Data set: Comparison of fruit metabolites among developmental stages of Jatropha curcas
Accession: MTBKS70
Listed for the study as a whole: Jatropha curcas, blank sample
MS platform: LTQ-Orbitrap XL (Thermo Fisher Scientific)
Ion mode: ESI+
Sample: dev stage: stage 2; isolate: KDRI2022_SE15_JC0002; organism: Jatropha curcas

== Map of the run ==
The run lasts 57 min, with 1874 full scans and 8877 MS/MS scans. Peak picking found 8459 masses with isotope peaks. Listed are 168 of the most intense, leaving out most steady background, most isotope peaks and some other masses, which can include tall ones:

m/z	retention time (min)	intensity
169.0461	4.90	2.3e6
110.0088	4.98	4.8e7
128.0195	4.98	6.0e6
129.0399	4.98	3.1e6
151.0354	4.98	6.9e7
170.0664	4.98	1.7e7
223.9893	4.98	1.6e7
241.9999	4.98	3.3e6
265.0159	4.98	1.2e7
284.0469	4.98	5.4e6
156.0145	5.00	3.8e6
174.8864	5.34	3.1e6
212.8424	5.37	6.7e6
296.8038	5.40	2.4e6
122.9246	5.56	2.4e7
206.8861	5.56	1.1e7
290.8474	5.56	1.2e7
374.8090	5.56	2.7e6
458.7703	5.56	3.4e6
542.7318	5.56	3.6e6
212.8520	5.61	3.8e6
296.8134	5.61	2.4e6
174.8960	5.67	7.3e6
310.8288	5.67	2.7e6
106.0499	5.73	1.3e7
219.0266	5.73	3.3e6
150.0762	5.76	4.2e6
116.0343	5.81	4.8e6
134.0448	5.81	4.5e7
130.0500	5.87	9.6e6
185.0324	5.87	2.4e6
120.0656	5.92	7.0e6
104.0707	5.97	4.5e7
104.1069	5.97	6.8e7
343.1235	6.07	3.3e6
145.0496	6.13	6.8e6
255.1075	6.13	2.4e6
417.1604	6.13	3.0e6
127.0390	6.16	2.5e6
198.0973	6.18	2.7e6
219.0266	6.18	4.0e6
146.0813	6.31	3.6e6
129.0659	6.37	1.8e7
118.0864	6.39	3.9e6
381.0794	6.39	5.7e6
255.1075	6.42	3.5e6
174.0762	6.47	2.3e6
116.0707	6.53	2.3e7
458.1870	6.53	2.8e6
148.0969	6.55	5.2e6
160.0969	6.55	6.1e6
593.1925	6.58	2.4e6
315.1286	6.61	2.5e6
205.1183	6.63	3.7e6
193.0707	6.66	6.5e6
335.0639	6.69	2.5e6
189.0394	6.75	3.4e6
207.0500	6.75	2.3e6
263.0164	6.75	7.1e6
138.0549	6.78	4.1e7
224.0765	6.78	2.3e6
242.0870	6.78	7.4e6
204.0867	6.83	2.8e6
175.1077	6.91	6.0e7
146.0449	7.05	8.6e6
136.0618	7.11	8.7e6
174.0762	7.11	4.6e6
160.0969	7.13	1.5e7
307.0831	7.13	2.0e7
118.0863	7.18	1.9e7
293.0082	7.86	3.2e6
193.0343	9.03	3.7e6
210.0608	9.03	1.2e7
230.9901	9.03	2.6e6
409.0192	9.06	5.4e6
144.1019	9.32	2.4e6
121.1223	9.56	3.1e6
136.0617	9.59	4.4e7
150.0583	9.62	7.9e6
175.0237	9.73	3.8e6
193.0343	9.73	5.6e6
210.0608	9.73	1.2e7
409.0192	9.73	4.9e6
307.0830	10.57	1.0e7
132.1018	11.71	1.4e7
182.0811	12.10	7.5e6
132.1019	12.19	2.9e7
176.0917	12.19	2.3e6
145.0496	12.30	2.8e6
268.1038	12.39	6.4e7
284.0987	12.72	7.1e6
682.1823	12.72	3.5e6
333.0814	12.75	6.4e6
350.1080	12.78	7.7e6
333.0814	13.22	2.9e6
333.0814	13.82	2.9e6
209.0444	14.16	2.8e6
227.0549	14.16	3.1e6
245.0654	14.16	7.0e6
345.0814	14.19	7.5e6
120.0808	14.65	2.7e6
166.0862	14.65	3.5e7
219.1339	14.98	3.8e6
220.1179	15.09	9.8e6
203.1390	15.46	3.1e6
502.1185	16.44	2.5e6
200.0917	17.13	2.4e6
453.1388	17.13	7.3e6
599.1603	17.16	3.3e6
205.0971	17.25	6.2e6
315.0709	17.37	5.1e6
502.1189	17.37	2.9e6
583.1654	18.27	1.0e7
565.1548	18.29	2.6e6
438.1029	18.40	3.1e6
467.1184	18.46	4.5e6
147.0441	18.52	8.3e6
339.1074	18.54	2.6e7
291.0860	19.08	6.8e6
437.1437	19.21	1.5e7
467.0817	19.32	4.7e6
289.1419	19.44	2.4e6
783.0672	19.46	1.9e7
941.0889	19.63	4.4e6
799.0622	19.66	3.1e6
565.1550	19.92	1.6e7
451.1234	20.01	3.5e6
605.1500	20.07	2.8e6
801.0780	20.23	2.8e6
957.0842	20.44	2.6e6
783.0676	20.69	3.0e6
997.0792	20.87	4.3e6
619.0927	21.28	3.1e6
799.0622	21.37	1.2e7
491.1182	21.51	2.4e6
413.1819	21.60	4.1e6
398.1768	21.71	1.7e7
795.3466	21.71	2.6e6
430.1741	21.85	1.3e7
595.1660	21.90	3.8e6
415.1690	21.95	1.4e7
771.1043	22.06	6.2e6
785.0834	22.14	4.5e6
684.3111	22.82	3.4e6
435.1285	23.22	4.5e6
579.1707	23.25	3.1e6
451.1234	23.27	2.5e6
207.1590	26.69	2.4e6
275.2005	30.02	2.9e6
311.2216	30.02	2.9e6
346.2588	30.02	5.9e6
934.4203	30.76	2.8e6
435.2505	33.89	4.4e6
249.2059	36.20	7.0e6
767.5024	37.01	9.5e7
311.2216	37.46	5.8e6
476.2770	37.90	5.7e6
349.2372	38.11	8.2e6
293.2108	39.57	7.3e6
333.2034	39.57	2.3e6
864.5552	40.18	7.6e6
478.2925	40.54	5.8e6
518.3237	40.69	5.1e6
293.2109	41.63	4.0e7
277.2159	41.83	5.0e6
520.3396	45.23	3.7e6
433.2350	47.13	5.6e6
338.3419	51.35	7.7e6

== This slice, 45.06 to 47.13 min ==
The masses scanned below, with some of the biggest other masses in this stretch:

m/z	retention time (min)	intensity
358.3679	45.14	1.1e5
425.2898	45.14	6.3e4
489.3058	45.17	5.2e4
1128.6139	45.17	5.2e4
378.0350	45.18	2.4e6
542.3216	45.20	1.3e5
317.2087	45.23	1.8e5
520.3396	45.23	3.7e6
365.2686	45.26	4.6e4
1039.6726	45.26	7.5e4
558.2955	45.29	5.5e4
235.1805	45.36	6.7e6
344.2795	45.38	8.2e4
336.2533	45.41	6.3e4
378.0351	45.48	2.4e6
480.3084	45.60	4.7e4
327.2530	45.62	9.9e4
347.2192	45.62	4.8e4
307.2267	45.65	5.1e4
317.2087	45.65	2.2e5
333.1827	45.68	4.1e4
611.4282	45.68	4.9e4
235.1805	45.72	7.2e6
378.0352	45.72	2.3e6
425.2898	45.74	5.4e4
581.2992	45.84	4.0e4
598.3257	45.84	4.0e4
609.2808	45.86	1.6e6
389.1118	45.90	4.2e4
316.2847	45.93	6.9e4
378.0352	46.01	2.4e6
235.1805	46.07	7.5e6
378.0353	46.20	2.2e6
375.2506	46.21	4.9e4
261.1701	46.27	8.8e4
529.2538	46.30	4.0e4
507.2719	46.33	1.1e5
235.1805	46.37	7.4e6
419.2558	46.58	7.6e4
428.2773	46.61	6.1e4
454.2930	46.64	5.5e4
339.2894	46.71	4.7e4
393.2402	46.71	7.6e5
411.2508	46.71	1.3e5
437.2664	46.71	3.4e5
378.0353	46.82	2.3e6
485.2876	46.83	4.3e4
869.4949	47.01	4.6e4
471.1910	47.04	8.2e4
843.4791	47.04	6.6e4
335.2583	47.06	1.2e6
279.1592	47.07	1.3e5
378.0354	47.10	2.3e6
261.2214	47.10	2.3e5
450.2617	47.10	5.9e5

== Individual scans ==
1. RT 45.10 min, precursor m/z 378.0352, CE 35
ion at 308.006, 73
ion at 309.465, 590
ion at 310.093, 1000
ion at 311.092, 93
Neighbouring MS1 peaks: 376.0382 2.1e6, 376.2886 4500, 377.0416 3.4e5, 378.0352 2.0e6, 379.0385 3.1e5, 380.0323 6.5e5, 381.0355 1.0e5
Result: Likely inorganic or metal-containing ion. This scan alone may not settle the call. (p = 0.78)

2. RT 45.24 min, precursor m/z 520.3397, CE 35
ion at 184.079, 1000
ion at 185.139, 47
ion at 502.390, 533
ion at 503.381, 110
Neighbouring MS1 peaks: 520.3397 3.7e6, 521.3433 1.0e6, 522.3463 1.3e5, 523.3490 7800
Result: Ion formula C26H51NO7P+; adduct and structure open. This scan alone may not settle the call. Much of the strong signal is not assigned to this ion.

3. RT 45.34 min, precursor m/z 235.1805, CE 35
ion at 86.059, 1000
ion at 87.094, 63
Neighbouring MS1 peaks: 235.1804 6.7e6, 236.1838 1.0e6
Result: Best ion formula, uncertain: C14H23N2O+. (p = 0.50).
Peak formulas, by exact mass:
- 86.059 C4H8NO+

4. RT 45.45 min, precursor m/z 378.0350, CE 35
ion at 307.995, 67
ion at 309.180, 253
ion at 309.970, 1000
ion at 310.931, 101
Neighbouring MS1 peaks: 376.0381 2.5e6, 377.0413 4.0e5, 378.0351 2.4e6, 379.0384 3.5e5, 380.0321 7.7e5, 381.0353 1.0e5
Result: Likely inorganic or metal-containing ion. (p = 0.80)

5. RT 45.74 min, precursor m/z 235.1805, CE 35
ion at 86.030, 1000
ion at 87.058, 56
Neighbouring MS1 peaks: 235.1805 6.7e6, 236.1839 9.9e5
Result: Best ion formula, uncertain: C14H23N2O+. Much of the strong signal is not assigned to this ion.

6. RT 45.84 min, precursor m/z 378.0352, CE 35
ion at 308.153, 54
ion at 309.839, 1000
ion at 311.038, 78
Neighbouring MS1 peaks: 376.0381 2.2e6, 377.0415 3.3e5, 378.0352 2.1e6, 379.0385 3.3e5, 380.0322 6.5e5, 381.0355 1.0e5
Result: Likely inorganic or metal-containing ion. This scan alone may not settle the call. (p = 0.78)

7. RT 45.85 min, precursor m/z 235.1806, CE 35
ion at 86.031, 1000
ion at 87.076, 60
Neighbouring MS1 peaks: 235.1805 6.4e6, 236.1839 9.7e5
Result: Best ion formula, uncertain: C14H23N2O+. Much of the strong signal is not assigned to this ion.

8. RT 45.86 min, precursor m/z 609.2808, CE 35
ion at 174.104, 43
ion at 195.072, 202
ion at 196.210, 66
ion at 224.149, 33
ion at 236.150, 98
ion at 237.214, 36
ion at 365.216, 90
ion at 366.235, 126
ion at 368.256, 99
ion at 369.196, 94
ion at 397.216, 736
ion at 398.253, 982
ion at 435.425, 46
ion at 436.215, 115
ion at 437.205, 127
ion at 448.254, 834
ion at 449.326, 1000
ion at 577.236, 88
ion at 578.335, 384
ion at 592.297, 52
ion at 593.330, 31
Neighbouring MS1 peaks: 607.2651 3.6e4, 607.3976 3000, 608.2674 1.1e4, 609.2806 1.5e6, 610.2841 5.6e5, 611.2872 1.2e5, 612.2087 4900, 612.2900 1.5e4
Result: Best ion formula, uncertain: C33H41N2O9+. This scan alone may not settle the call.

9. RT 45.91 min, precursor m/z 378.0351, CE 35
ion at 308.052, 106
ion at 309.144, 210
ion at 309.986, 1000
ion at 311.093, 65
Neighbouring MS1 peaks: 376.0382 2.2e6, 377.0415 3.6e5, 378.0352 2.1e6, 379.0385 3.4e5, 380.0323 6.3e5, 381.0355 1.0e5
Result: Likely inorganic or metal-containing ion. This scan alone may not settle the call. (p = 0.78)

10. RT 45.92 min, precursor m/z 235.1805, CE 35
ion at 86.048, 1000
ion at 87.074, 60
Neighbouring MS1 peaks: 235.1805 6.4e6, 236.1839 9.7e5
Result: Best ion formula, uncertain: C14H23N2O+. (p = 0.66)

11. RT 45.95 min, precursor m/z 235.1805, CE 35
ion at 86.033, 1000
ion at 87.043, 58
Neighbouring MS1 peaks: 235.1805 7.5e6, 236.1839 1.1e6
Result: Best ion formula, uncertain: C14H23N2O+. Much of the strong signal is not assigned to this ion.

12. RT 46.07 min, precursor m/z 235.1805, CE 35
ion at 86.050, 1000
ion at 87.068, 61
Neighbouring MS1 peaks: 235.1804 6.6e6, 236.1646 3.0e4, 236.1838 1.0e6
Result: Best ion formula, uncertain: C14H23N2O+. Much of the strong signal is not assigned to this ion.

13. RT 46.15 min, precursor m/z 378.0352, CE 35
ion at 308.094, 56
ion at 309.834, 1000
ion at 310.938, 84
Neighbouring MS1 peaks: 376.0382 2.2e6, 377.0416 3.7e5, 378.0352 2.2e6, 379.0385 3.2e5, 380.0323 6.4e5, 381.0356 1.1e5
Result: Likely inorganic or metal-containing ion. This scan alone may not settle the call. (p = 0.78)

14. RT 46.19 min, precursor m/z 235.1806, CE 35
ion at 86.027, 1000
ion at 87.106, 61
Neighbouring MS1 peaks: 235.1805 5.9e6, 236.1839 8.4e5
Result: Best ion formula, uncertain: C14H23N2O+. Much of the strong signal is not assigned to this ion.

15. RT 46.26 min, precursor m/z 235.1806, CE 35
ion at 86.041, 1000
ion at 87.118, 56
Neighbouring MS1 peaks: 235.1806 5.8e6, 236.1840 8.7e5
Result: Best ion formula, uncertain: C14H23N2O+. Much of the strong signal is not assigned to this ion.

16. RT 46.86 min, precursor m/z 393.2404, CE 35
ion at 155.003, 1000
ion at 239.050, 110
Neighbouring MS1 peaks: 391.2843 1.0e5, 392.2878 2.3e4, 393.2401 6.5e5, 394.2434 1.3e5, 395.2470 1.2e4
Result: Best ion formula, uncertain: C19H38O6P+. This scan alone may not settle the call. Much of the strong signal is not assigned to this ion.

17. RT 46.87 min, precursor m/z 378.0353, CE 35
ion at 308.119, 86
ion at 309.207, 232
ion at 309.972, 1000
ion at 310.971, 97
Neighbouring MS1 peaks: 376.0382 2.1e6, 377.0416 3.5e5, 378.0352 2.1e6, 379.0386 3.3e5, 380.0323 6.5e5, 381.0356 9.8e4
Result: Likely inorganic or metal-containing ion. This scan alone may not settle the call. (p = 0.78)

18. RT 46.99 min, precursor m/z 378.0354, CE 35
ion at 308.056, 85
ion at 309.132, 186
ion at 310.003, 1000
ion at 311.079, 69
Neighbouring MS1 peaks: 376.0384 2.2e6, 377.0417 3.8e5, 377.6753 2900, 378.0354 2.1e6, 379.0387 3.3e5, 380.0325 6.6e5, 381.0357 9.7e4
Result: Likely inorganic or metal-containing ion. This scan alone may not settle the call. (p = 0.78)

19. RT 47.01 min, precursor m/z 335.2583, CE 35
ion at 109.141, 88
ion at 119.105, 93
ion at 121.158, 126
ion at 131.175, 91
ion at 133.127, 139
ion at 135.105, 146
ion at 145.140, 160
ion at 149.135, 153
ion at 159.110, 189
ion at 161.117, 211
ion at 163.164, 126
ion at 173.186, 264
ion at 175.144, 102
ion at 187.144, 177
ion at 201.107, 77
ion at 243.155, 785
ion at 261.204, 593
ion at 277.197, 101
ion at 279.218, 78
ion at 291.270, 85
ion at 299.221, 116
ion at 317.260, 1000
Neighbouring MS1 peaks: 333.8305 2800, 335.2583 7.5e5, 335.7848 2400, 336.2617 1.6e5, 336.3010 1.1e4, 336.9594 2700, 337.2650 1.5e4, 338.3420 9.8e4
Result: Best ion formula, uncertain: C21H35O3+. This scan alone may not settle the call. Much of the strong signal is not assigned to this ion.

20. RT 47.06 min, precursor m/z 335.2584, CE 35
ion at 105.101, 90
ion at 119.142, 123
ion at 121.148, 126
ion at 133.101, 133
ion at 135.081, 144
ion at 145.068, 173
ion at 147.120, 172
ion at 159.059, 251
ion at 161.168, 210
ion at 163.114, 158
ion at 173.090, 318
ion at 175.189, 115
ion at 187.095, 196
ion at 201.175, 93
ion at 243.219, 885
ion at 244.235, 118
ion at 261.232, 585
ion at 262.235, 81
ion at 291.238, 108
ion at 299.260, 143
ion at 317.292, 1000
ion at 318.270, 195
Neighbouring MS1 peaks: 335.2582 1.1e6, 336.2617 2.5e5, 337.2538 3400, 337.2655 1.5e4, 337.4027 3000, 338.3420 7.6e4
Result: Best ion formula, uncertain: C21H35O3+. This scan alone may not settle the call. Much of the strong signal is not assigned to this ion.

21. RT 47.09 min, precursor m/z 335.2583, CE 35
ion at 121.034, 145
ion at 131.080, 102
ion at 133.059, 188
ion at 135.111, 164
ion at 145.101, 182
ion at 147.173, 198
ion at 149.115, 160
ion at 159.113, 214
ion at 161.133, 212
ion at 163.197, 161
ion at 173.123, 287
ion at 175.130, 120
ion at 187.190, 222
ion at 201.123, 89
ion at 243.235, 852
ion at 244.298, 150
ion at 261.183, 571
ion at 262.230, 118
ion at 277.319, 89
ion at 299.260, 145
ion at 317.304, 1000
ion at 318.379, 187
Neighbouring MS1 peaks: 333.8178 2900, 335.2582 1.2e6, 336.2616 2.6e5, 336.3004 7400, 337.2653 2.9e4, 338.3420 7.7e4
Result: Best ion formula, uncertain: C21H35O3+. This scan alone may not settle the call. Much of the strong signal is not assigned to this ion.

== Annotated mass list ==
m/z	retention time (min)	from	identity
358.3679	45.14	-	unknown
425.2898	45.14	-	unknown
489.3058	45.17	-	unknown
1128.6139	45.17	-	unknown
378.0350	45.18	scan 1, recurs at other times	probably an inorganic or metal-containing ion (perhaps background, or a peak's tail)
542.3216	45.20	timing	probably [M+Na]+ of the molecule that gives 520.3396 (C26H50NO7P)
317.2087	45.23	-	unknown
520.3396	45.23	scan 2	probably C26H51NO7P+ (the spectrum may be mixed), which with 542.3216, 558.2955 and 1039.6726 fits [M+H]+ of C26H50NO7P
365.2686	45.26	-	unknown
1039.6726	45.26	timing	probably [2M+H]+ of the molecule that gives 520.3396 (C26H50NO7P)
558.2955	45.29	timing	probably [M+K]+ of the molecule that gives 520.3396 (C26H50NO7P)
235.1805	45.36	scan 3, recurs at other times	tentatively C14H23N2O+ (perhaps background, or a peak's tail)
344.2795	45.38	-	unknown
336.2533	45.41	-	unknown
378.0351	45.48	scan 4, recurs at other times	probably an inorganic or metal-containing ion (perhaps background, or a peak's tail)
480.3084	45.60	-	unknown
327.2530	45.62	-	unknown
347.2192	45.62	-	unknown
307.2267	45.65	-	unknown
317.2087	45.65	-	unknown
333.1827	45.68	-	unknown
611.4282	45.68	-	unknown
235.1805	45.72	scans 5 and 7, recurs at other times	tentatively C14H23N2O+ (the spectrum may be mixed) (perhaps background, or a peak's tail)
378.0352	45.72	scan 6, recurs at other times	probably an inorganic or metal-containing ion (perhaps background, or a peak's tail)
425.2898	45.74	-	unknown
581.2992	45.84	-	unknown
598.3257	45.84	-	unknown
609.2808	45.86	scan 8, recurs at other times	tentatively C33H41N2O9+ (perhaps background, or a peak's tail)
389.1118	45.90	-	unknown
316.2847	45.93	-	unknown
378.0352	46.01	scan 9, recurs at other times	probably an inorganic or metal-containing ion (perhaps background, or a peak's tail)
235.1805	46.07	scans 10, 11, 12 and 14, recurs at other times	tentatively C14H23N2O+ (perhaps background, or a peak's tail)
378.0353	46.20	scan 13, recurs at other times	probably an inorganic or metal-containing ion (perhaps background, or a peak's tail)
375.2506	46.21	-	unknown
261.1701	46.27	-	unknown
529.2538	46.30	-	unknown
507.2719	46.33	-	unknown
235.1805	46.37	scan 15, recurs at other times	tentatively C14H23N2O+ (the spectrum may be mixed) (perhaps background, or a peak's tail)
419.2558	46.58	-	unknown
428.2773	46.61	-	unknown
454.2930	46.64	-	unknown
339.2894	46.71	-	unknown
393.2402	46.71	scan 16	tentatively C19H38O6P+ (the spectrum may be mixed)
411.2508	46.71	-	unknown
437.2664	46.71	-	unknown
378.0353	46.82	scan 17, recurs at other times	probably an inorganic or metal-containing ion (perhaps background, or a peak's tail)
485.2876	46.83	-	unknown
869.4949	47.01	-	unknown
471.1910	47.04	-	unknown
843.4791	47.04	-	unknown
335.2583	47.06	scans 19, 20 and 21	tentatively C21H35O3+ (the spectrum may be mixed)
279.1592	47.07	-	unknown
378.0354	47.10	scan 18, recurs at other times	probably an inorganic or metal-containing ion (perhaps background, or a peak's tail)
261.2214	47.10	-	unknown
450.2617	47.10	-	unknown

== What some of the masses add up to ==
- At 45.23 min, 4 masses probably come from one molecule, C26H50NO7P: 520.3396 [M+H]+, 542.3216 [M+Na]+, 558.2955 [M+K]+ and 1039.6726 [2M+H]+.